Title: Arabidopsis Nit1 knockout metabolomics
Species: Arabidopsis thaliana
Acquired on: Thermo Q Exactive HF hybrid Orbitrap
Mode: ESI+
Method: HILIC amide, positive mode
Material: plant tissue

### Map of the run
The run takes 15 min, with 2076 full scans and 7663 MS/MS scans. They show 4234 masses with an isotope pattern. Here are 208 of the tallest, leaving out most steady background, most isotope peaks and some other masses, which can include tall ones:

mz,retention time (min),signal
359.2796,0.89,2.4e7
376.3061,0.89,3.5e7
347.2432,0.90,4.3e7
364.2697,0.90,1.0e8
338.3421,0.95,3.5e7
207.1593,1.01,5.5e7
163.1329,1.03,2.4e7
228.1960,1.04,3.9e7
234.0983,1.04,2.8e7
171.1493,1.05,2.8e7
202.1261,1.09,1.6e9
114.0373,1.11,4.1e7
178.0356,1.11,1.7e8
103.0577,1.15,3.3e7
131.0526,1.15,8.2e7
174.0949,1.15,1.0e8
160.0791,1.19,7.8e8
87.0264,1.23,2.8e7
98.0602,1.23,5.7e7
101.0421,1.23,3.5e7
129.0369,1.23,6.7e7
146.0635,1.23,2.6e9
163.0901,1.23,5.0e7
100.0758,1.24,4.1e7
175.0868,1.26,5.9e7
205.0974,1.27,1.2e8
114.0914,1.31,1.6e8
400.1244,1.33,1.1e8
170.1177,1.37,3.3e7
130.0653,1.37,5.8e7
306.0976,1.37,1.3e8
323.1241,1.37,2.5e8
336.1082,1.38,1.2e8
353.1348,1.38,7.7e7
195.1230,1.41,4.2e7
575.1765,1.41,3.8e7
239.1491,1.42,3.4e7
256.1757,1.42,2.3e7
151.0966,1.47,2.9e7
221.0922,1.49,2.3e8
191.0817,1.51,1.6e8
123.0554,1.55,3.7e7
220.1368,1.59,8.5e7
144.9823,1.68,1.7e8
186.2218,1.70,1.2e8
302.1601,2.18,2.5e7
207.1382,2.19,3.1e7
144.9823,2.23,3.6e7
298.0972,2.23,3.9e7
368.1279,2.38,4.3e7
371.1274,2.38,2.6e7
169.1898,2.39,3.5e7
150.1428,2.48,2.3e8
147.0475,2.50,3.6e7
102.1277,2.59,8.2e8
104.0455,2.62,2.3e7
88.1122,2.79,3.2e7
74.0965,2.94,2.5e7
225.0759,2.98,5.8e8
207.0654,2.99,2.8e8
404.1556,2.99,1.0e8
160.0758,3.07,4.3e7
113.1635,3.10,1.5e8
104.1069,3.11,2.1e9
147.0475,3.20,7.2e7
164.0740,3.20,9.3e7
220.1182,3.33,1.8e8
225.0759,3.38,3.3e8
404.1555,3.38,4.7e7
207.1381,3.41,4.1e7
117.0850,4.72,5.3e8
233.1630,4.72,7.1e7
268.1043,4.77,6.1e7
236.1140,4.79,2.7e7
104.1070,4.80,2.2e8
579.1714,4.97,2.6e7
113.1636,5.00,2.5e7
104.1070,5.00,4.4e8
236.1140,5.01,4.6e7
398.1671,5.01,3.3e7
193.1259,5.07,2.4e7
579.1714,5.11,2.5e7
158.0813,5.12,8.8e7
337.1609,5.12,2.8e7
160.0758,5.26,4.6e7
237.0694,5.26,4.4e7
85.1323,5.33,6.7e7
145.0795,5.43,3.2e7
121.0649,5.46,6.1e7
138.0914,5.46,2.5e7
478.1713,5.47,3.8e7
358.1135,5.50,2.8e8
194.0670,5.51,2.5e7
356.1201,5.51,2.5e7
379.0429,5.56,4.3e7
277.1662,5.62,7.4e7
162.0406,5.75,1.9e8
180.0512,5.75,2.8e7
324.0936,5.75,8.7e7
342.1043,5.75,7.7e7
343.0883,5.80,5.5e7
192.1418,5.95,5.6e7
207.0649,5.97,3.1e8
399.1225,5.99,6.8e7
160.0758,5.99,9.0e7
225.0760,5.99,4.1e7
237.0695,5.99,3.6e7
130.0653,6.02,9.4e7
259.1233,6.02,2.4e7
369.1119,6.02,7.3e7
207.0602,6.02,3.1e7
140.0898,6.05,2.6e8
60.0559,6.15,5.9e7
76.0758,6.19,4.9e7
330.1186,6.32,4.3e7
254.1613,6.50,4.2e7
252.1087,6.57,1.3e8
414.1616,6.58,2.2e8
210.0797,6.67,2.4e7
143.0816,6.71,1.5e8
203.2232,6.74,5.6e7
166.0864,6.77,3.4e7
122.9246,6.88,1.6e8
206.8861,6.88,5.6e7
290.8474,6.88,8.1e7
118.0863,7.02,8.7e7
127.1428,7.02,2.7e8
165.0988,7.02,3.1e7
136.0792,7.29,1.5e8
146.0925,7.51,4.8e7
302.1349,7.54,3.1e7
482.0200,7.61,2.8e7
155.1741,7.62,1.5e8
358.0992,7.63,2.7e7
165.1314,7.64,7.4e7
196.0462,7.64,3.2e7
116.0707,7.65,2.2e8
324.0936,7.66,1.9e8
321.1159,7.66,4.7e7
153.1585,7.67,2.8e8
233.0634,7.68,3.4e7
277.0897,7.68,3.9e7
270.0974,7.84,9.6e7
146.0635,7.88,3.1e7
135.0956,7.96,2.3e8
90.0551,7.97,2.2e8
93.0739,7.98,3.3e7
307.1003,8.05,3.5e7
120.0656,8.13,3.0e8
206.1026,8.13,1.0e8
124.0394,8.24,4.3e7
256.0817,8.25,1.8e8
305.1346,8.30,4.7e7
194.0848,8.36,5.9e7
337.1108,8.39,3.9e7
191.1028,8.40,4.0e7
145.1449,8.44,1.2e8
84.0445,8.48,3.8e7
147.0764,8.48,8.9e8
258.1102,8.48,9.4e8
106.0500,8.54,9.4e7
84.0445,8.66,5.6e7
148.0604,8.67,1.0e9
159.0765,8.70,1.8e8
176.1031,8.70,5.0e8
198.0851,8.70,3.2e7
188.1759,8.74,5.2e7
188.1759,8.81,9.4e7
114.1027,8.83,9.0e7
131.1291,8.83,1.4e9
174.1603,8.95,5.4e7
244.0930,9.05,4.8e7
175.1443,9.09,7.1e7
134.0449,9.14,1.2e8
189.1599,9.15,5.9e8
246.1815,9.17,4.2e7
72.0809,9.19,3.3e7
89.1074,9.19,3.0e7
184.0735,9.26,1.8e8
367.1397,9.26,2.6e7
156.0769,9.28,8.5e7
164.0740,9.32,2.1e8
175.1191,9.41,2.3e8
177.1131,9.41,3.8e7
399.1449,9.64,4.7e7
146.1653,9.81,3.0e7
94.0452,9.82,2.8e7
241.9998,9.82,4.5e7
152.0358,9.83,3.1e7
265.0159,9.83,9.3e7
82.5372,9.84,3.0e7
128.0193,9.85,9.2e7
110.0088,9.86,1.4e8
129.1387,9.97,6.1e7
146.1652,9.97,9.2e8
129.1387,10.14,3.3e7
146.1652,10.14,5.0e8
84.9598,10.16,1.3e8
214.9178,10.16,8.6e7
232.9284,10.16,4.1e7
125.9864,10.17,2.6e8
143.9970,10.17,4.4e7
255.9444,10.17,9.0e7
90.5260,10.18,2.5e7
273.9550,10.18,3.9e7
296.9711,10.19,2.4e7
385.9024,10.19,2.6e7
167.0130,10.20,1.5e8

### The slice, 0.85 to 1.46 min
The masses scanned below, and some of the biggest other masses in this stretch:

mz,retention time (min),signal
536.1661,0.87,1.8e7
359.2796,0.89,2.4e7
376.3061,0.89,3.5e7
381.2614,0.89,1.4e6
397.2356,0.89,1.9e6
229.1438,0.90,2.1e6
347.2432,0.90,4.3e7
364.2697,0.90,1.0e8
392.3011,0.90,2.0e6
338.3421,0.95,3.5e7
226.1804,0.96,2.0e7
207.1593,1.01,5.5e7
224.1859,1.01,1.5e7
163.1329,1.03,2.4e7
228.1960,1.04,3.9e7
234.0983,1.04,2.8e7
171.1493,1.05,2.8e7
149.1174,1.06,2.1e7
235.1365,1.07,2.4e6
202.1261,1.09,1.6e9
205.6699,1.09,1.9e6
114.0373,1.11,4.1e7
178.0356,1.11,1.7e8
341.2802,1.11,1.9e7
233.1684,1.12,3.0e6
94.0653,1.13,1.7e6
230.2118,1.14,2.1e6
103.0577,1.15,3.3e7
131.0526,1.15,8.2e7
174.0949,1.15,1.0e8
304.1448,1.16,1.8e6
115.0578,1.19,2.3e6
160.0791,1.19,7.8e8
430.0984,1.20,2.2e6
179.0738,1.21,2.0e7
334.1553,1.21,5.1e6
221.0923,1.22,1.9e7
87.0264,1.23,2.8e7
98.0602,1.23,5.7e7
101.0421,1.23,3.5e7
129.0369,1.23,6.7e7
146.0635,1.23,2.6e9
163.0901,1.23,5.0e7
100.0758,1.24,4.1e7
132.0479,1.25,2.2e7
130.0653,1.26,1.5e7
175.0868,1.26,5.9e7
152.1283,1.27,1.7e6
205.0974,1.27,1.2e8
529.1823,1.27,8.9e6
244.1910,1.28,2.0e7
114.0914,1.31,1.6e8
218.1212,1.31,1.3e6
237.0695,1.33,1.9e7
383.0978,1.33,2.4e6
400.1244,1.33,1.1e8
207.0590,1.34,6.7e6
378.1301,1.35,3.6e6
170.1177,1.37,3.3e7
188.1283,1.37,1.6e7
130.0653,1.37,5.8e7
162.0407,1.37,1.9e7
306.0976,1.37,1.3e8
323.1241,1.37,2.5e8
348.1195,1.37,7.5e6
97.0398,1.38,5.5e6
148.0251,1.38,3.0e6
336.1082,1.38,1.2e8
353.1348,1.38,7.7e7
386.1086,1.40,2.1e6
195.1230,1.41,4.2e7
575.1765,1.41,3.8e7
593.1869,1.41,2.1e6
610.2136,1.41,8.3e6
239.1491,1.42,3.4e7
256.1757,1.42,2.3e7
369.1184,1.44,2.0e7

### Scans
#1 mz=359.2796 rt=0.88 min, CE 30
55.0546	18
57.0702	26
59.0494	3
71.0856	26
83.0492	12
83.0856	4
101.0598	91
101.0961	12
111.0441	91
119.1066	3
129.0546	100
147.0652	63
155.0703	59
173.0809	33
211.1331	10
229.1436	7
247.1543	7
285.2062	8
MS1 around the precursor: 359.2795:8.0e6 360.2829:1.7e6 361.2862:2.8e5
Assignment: [M+H]+ of C20H38O5; a weak lead is 1-O-(2-butoxyethyl) 6-O-(2-ethylhexyl) hexanedioate, CCCCOCCOC(=O)CCCCC(=O)OCC(CC)CCCC or something close to it.
Possible structures for C20H38O5 [M+H]+ (probability):
  1-O-(2-butoxyethyl) 6-O-(2-ethylhexyl) hexanedioate, CCCCOCCOC(=O)CCCCC(=O)OCC(CC)CCCC: 0.24
  6-O-(2-butoxyethyl) 1-O-octyl hexanedioate, CCCCCCCCOC(=O)CCCCC(=O)OCCOCCCC: 0.20
  not listed: 0.56
Fragment ions:
  285.2062 C16H29O4+ loss of C4H10O
  247.1543 C12H23O5+
  229.1436 C12H21O4+
  173.0809 C8H13O4+
  155.0703 C8H11O3+
  147.0652 C6H11O4+
  129.0546 C6H9O3+
  111.0441 C6H7O2+
  101.0961 C6H13O+
  101.0598 C5H9O2+
  83.0492 C5H7O+
  71.0856 C5H11+
  57.0702 C4H9+
  55.0546 C4H7+

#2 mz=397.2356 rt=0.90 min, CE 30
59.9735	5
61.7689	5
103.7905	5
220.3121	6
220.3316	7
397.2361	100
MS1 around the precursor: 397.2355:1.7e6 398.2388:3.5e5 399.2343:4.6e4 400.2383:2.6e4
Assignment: Appears at about the same time as scan 1, and together they fit one molecule, C20H38O5, as [M+H]+ there and [M+K]+ here. So this ion is probably C20H38KO5+.

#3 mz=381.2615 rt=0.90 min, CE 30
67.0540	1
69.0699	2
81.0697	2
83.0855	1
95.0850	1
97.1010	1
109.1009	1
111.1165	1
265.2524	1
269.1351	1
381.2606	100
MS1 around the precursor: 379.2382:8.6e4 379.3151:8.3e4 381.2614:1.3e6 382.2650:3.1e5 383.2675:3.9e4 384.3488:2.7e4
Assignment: Comes out with scan 1, and together they fit one molecule, C20H38O5, as [M+H]+ there and [M+Na]+ here. That would make the ion C20H38NaO5+.
Fragment ions:
  381.2606 C20H38NaO5+ (precursor)
  265.2524 C18H33O+
  111.1165 C8H15+
  109.1009 C8H13+
  97.1010 C7H13+
  95.0850 C7H11+
  83.0855 C6H11+
  81.0697 C6H9+
  69.0699 C5H9+
  67.0540 C5H7+

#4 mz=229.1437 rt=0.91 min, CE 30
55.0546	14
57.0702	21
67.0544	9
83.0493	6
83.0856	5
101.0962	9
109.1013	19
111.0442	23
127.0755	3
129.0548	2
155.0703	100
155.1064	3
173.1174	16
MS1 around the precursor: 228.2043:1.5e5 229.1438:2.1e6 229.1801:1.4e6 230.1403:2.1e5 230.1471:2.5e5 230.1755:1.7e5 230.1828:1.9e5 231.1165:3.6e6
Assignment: The ion is C12H21O4+.
Possible structures for C12H20O4 [M+H]+ (probability):
  2-butoxyethyl 2-oxocyclopentane-1-carboxylate, CCCCOCCOC(=O)C1CCCC1=O: 0.10
  4-(2-butoxyethoxy)-2,5-dimethylfuran-3-one, CCCCOCCOC1=C(C)OC(C)C1=O: 0.04
  not listed: 0.86
Fragment ions:
  173.1174 C9H17O3+ loss of C3H4O
  155.0703 C8H11O3+ loss of C4H10O
  111.0442 C6H7O2+
  109.1013 C8H13+
  101.0962 C6H13O+
  83.0856 C6H11+
  83.0493 C5H7O+
  67.0544 C5H7+
  57.0702 C4H9+
  55.0546 C4H7+

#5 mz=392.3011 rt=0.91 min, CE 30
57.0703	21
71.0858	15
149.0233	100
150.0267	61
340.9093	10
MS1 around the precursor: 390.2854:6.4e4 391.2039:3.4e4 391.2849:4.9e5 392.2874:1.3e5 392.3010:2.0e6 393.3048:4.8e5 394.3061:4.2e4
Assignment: By mass alone: 71.0858 C5H11+, 57.0703 C4H9+.

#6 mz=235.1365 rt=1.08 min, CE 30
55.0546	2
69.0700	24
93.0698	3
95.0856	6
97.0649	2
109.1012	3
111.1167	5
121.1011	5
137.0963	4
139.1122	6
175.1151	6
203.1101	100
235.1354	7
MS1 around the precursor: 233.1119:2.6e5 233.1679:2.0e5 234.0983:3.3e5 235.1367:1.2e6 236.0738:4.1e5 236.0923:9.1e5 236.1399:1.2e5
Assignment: Likely formula C11H22O3S ([M+H]+, ion C11H23O3S+).
Possible structures for C11H22O3S [M+H]+ (probability):
  COC(=O)CCCCCCCC[S+](C)[O-] (in silico): 0.19
  not listed: 0.81
Fragment ions:
  235.1354 C11H23O3S+ (precursor)
  203.1101 C10H19O2S+ loss of CH4O
  175.1151 C9H19OS+ loss of C2H4O2
  139.1122 C9H15O+
  137.0963 C9H13O+
  121.1011 C9H13+
  111.1167 C8H15+
  95.0856 C7H11+
  69.0700 C5H9+

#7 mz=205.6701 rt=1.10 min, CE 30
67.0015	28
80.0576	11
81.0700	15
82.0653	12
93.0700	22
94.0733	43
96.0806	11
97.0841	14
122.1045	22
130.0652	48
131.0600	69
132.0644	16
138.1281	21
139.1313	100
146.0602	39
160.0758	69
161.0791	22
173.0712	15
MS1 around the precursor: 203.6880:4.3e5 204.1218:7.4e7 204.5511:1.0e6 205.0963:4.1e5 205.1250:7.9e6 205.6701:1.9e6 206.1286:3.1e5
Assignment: Unknown.

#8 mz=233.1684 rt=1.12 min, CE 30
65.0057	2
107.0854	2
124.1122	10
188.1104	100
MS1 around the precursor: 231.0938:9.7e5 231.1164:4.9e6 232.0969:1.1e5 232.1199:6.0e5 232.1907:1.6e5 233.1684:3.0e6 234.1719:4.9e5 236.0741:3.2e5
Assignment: Ion formula probably C11H25N2OS+.
Fragment ions:
  188.1104 C9H18NOS+ loss of C2H7N
  124.1122 C8H14N+

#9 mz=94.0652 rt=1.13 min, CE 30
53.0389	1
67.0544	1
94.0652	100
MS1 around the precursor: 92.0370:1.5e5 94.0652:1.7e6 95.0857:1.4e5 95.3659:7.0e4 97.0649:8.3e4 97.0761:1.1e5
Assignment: The ion is C6H8N+.
Fragment ions:
  94.0652 C6H8N+ (precursor)
  67.0544 C5H7+ loss of HCN
  53.0389 C4H5+ loss of C2H3N

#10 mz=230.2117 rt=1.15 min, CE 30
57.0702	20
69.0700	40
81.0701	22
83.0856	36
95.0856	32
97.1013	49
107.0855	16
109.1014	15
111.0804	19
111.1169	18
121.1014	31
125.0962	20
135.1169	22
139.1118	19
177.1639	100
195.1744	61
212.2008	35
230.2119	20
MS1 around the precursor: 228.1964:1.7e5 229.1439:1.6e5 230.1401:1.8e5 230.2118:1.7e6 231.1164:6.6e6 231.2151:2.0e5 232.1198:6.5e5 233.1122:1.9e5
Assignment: The ion is C13H28NO2+.
Fragment ions:
  230.2119 C13H28NO2+ (precursor)
  212.2008 C13H26NO+ loss of H2O
  195.1744 C13H23O+ loss of H2O + NH3
  177.1639 C13H21+ loss of 2 H2O + NH3
  135.1169 C10H15+
  125.0962 C8H13O+
  121.1014 C9H13+
  111.1169 C8H15+
  111.0804 C7H11O+
  109.1014 C8H13+
  107.0855 C8H11+
  97.1013 C7H13+
  95.0856 C7H11+
  83.0856 C6H11+
  81.0701 C6H9+
  69.0700 C5H9+
  57.0702 C4H9+

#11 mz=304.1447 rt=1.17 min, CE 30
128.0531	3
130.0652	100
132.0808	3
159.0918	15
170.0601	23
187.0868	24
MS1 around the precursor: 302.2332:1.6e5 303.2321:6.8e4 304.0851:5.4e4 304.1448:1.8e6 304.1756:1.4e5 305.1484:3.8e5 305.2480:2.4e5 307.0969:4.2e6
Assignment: Likely formula C19H17N3O ([M+H]+, ion C19H18N3O+).
Fragment ions:
  187.0868 C11H11N2O+
  170.0601 C11H8NO+
  159.0918 C10H11N2+
  130.0652 C9H8N+

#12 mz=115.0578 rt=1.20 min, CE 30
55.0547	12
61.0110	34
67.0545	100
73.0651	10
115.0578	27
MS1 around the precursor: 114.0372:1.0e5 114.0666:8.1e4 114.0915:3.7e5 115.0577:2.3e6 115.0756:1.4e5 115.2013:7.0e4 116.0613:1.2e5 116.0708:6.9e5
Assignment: The ion is C6H11S+. Possibly formed in the source.
Fragment ions:
  115.0578 C6H11S+ (precursor)
  67.0545 C5H7+ loss of CH4S
  61.0110 C2H5S+ loss of C4H6
  55.0547 C4H7+ loss of C2H4S

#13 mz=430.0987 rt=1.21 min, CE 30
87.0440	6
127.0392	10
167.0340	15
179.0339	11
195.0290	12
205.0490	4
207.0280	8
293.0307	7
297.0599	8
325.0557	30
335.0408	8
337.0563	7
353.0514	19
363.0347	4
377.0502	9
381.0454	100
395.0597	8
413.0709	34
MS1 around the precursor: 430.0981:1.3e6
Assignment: Ion formula probably C17H20NO12+.
Fragment ions:
  413.0709 C17H17O12+ loss of NH3
  381.0454 C16H13O11+
  377.0502 C17H13O10+ loss of 2 H2O + NH3
  363.0347 C16H11O10+
  353.0514 C15H13O10+ loss of C2H7NO2
  337.0563 C15H13O9+ loss of C2H7NO3
  335.0408 C15H11O9+
  325.0557 C14H13O9+
  297.0599 C13H13O8+
  207.0280 C10H7O5+
  205.0490 C11H9O4+
  195.0290 C9H7O5+
  179.0339 C9H7O4+
  167.0340 C8H7O4+
  127.0392 C6H7O3+
  87.0440 C4H7O2+

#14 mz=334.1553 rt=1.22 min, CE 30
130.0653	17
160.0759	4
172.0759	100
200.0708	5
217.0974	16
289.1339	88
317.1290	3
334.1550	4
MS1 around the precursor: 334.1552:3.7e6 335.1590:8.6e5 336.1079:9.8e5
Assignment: Likely formula C20H19N3O2 ([M+H]+, ion C20H20N3O2+). Likely class: Indoles and derivatives.
Fragment ions:
  334.1550 C20H20N3O2+ (precursor)
  289.1339 C19H17N2O+ loss of CH3NO
  217.0974 C12H13N2O2+
  200.0708 C12H10NO2+
  172.0759 C11H10NO+
  130.0653 C9H8N+

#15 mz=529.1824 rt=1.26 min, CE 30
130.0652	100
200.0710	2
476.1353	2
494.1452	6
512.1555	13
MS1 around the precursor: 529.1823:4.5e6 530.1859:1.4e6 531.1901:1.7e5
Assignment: Ion formula probably C26H29N2O10+.
Fragment ions:
  512.1555 C26H26NO10+ loss of NH3
  494.1452 C26H24NO9+ loss of H2O + NH3
  130.0652 C9H8N+

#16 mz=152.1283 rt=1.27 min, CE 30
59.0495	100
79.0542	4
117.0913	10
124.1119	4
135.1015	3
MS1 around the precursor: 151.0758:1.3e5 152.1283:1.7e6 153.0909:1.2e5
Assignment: Likely formula C6H14O3 ([M+NH4]+, ion C6H18NO3+).
Fragment ions:
  117.0913 C6H13O2+ loss of H2O + NH3
  59.0495 C3H7O+

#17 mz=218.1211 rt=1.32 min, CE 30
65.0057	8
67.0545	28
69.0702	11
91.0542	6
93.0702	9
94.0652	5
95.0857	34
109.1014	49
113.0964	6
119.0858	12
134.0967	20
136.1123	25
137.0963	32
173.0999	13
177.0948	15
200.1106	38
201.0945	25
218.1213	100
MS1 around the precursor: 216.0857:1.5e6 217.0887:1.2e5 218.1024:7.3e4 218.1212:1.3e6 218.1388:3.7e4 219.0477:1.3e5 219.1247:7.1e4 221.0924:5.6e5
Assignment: The ion is C10H20NO2S+.
Fragment ions:
  218.1213 C10H20NO2S+ (precursor)
  201.0945 C10H17O2S+ loss of NH3
  200.1106 C10H18NOS+ loss of H2O
  177.0948 C8H17O2S+ loss of C2H3N
  173.0999 C9H17OS+ loss of CH3NO
  137.0963 C9H13O+
  136.1123 C9H14N+
  134.0967 C9H12N+
  119.0858 C9H11+
  113.0964 C7H13O+
  109.1014 C8H13+
  95.0857 C7H11+
  94.0652 C6H8N+
  93.0702 C7H9+
  91.0542 C7H7+
  69.0702 C5H9+
  67.0545 C5H7+
  65.0057 CH5OS+

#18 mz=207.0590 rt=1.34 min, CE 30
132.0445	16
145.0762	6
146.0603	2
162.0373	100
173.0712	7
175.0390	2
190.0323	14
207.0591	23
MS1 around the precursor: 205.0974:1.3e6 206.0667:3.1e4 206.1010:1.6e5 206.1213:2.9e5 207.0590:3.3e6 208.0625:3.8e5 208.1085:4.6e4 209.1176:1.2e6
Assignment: Likely formula C10H10N2OS ([M+H]+, ion C10H11N2OS+).
Fragment ions:
  207.0591 C10H11N2OS+ (precursor)
  190.0323 C10H8NOS+ loss of NH3
  173.0712 C10H9N2O+ loss of H2S
  162.0373 C9H8NS+ loss of CH3NO
  145.0762 C9H9N2+ loss of CH2OS
  132.0445 C8H6NO+ loss of C2H5NS

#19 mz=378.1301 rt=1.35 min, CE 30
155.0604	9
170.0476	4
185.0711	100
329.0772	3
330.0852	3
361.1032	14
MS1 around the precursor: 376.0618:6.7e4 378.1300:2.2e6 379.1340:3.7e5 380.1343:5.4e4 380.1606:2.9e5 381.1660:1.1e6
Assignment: Likely formula C17H16N2O7 ([M+NH4]+, ion C17H20N3O7+).
Fragment ions:
  361.1032 C17H17N2O7+ loss of NH3
  185.0711 C11H9N2O+
  155.0604 C10H7N2+

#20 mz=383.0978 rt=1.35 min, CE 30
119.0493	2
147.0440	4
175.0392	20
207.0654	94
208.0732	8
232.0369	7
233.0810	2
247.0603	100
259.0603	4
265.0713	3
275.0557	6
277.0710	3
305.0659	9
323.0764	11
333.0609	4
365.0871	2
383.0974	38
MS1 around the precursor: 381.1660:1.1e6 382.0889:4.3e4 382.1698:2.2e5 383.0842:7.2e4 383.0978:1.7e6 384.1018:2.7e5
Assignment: The ion is C17H19O10+.
Fragment ions:
  383.0974 C17H19O10+ (precursor)
  333.0609 C16H13O8+
  323.0764 C15H15O8+ loss of C2H4O2
  305.0659 C15H13O7+ loss of C2H6O3
  275.0557 C14H11O6+
  247.0603 C13H11O5+
  207.0654 C11H11O4+
  175.0392 C10H7O3+

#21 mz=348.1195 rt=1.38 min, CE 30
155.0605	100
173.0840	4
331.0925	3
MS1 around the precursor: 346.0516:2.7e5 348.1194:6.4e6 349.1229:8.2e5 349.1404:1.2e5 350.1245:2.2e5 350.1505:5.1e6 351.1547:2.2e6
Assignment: Ion formula probably C16H18N3O6+.
Fragment ions:
  155.0605 C10H7N2+

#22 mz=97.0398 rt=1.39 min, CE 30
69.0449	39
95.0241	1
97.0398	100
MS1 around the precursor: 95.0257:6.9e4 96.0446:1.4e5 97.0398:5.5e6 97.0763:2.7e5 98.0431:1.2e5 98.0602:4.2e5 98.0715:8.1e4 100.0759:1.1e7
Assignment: Likely formula C4H4N2O ([M+H]+, ion C4H5N2O+).
Possible structures for C4H4N2O [M+H]+ (probability):
  1H-imidazole-5-carbaldehyde, O=Cc1cnc[nH]1: 0.49
  not listed: 0.51
Fragment ions:
  97.0398 C4H5N2O+ (precursor)
  69.0449 C3H5N2+ loss of CO

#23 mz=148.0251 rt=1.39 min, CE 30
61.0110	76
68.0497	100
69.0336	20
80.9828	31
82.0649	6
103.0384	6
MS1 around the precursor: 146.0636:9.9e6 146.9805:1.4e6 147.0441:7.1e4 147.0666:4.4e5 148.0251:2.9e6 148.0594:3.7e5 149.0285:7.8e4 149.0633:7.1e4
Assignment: Likely formula C5H9NS2 ([M+H]+, ion C5H10NS2+).
Possible structures for C5H9NS2 [M+H]+ (probability):
  CSSC(C)CC#N (in silico): 0.05
  CSSCCCC#N (in silico): 0.05
  CSSC(C)(C)C#N (in silico): 0.03
  not listed: 0.87
Fragment ions:
  82.0649 C5H8N+ loss of H2S2
  80.9828 CH5S2+ loss of C4H5N
  68.0497 C4H6N+ loss of CH4S2
  61.0110 C2H5S+ loss of C3H5NS

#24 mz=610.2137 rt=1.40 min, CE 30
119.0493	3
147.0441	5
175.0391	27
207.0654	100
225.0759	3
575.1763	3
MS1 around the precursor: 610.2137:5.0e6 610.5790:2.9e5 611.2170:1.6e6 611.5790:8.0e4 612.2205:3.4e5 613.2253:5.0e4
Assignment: Disinapoyl Hexoside, COc1cc(C=CC(=O)OC2OC(CO)C(O)C(O)C2OC(=O)C=Cc2cc(OC)c(O)c(OC)c2)cc(OC)c1O or a close isomer (C28H32O14, [M+NH4]+).
Possible structures for C28H32O14 [M+NH4]+ (probability):
  Disinapoyl Hexoside, COc1cc(C=CC(=O)OC2OC(CO)C(O)C(O)C2OC(=O)C=Cc2cc(OC)c(O)c(OC)c2)cc(OC)c1O: 0.25
  COc1cc(C=CC(=O)OC2OC(CO)C(O)C(OC(=O)C=Cc3cc(OC)c(O)c(OC)c3)C2O)cc(OC)c1O: 0.17
  COc1cc(C=CC(=O)OCC2OC(O)C(O)C(OC(=O)C=Cc3cc(OC)c(O)c(OC)c3)C2O)cc(OC)c1O (in silico): 0.04
  COc1cc(C=CC(=O)OCC2OC(OC(=O)C=Cc3cc(OC)c(O)c(OC)c3)C(O)C(O)C2O)cc(OC)c1O: 0.03
  not listed: 0.51
Fragment ions:
  207.0654 C11H11O4+
  175.0391 C10H7O3+
  147.0441 C9H7O2+

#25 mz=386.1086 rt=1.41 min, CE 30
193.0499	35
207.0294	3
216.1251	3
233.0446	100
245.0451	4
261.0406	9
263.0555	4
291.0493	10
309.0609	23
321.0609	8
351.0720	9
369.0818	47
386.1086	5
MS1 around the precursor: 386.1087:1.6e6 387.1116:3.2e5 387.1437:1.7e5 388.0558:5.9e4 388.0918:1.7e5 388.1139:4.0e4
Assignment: Likely formula C16H16O10 ([M+NH4]+, ion C16H20NO10+).
Fragment ions:
  386.1086 C16H20NO10+ (precursor)
  369.0818 C16H17O10+ loss of NH3
  351.0720 C16H15O9+ loss of H2O + NH3
  321.0609 C15H13O8+
  309.0609 C14H13O8+ loss of C2H7NO2
  291.0493 C14H11O7+
  245.0451 C13H9O5+
  233.0446 C12H9O5+
  193.0499 C10H9O4+

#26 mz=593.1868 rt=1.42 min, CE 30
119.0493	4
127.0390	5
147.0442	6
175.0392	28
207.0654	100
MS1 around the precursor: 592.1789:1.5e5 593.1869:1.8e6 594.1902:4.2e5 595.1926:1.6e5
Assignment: Appears at about the same time as scan 24, and together they fit one molecule, C28H32O14, as [M+NH4]+ there and [M+H]+ here. That would make the ion C28H33O14+.
Fragment ions:
  207.0654 C11H11O4+
  175.0392 C10H7O3+
  147.0442 C9H7O2+
  127.0390 C6H7O3+

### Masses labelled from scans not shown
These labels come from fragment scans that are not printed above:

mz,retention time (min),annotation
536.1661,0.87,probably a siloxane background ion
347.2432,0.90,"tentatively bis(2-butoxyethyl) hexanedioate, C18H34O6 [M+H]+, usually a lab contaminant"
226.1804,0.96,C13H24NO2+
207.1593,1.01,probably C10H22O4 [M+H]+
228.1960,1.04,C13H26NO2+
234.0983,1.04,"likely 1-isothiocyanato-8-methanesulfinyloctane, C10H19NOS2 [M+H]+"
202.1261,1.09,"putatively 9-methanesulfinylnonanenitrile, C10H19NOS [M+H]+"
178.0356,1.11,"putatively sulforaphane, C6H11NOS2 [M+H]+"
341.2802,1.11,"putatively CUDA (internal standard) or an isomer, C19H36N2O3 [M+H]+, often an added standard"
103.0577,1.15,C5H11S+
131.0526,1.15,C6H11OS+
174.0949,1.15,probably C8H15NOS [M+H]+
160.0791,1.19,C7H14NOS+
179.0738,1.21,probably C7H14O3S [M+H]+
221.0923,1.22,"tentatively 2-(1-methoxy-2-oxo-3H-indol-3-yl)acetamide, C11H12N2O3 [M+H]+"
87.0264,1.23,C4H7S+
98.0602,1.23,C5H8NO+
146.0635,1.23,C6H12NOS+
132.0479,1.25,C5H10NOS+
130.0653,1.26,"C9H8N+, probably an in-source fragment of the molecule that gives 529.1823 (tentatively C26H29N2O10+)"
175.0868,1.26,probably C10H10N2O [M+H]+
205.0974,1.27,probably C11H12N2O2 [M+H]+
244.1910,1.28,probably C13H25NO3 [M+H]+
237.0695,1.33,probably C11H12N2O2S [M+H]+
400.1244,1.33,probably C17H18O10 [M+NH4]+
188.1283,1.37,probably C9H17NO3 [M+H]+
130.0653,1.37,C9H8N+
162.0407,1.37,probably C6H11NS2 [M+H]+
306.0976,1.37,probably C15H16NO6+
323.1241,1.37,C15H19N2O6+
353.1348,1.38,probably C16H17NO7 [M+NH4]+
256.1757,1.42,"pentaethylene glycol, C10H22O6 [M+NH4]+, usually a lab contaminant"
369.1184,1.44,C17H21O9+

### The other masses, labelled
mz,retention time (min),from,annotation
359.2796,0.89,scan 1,"tentatively 1-O-(2-butoxyethyl) 6-O-(2-ethylhexyl) hexanedioate or an isomer, C20H38O5 [M+H]+"
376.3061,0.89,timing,probably [M+NH4]+ of the molecule that gives 359.2796 (C20H38O5)
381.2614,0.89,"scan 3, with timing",probably [M+Na]+ of the molecule that gives 359.2796 (C20H38O5)
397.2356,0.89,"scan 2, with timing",probably [M+K]+ of the molecule that gives 359.2796 (C20H38O5)
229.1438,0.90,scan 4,C12H21O4+
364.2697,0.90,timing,"probably [M+NH4]+ of the molecule that gives 347.2432 (tentatively bis(2-butoxyethyl) hexanedioate), usually a lab contaminant"
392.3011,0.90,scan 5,no label
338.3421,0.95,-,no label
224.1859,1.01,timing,probably [M+NH4]+ of the molecule that gives 207.1593 (C10H22O4)
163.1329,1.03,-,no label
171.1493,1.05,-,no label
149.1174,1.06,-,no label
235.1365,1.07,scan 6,probably C11H22O3S [M+H]+
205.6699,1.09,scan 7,no label
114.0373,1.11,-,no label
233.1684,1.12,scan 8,tentatively C11H25N2OS+
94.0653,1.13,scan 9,C6H8N+
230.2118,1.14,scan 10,C13H28NO2+
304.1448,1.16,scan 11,probably C19H17N3O [M+H]+
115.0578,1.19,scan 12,C6H11S+
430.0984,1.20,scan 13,tentatively C17H20NO12+
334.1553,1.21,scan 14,probably C20H19N3O2 [M+H]+
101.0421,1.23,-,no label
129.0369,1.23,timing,probably [M+H-NH3]+ of the molecule that gives 146.0635 (C6H11NOS)
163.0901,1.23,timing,probably [M+NH4]+ of the molecule that gives 146.0635 (C6H11NOS)
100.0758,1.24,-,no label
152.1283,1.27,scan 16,probably C6H14O3 [M+NH4]+
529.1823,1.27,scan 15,tentatively C26H29N2O10+
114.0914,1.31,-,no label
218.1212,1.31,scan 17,C10H20NO2S+
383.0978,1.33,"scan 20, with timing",probably [M+H]+ of the molecule that gives 400.1244 (C17H18O10)
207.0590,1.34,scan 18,probably C10H10N2OS [M+H]+
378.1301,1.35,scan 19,probably C17H16N2O7 [M+NH4]+
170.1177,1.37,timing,probably [M+H-H2O]+ of the molecule that gives 188.1283 (C9H17NO3)
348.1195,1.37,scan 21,tentatively C16H18N3O6+
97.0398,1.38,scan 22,probably C4H4N2O [M+H]+
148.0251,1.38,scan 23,probably C5H9NS2 [M+H]+
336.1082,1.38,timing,probably [M+H]+ of the molecule that gives 353.1348 (C16H17NO7)
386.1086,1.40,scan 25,probably C16H16O10 [M+NH4]+
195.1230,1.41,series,"probably a PEG-type polymer or detergent, one of a series 44.026 Da apart in neutral mass"
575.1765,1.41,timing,probably [M+H-H2O]+ of the molecule that gives 610.2136 (Disinapoyl Hexoside or an isomer)
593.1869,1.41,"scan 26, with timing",probably [M+H]+ of the molecule that gives 610.2136 (Disinapoyl Hexoside or an isomer)
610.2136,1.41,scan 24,"Disinapoyl Hexoside or an isomer, C28H32O14 [M+NH4]+"
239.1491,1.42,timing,"probably [M+H]+ of the molecule that gives 256.1757 (pentaethylene glycol), usually a lab contaminant"

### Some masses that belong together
- At 0.89 min, 4 masses probably come from one molecule, tentatively 1-O-(2-butoxyethyl) 6-O-(2-ethylhexyl) hexanedioate or an isomer (C20H38O5): 359.2796 [M+H]+, 381.2614 [M+Na]+, 376.3061 [M+NH4]+ and 397.2356 [M+K]+.
- At 0.90 min, 2 masses probably come from one molecule, tentatively bis(2-butoxyethyl) hexanedioate (C18H34O6), usually a lab contaminant: 347.2432 [M+H]+ and 364.2697 [M+NH4]+.
- At 1.01 min, 2 masses probably come from one molecule, C10H22O4: 207.1593 [M+H]+ and 224.1859 [M+NH4]+.
- At 1.23 min, 3 masses probably come from one molecule, C6H11NOS: 146.0635 [M+H]+, 163.0901 [M+NH4]+ and 129.0369 [M+H-NH3]+.
- At 1.33 min, 2 masses probably come from one molecule, C17H18O10: 400.1244 [M+NH4]+ and 383.0978 [M+H]+.
- At 1.37 min, 2 masses probably come from one molecule, C9H17NO3: 188.1283 [M+H]+ and 170.1177 [M+H-H2O]+.
- At 1.38 min, 2 masses probably come from one molecule, C16H17NO7: 353.1348 [M+NH4]+ and 336.1082 [M+H]+.
- At 1.41 min, 3 masses probably come from one molecule, Disinapoyl Hexoside or an isomer (C28H32O14): 610.2136 [M+NH4]+, 593.1869 [M+H]+ and 575.1765 [M+H-H2O]+.
- At 1.42 min, 2 masses probably come from one molecule, pentaethylene glycol (C10H22O6), usually a lab contaminant: 256.1757 [M+NH4]+ and 239.1491 [M+H]+.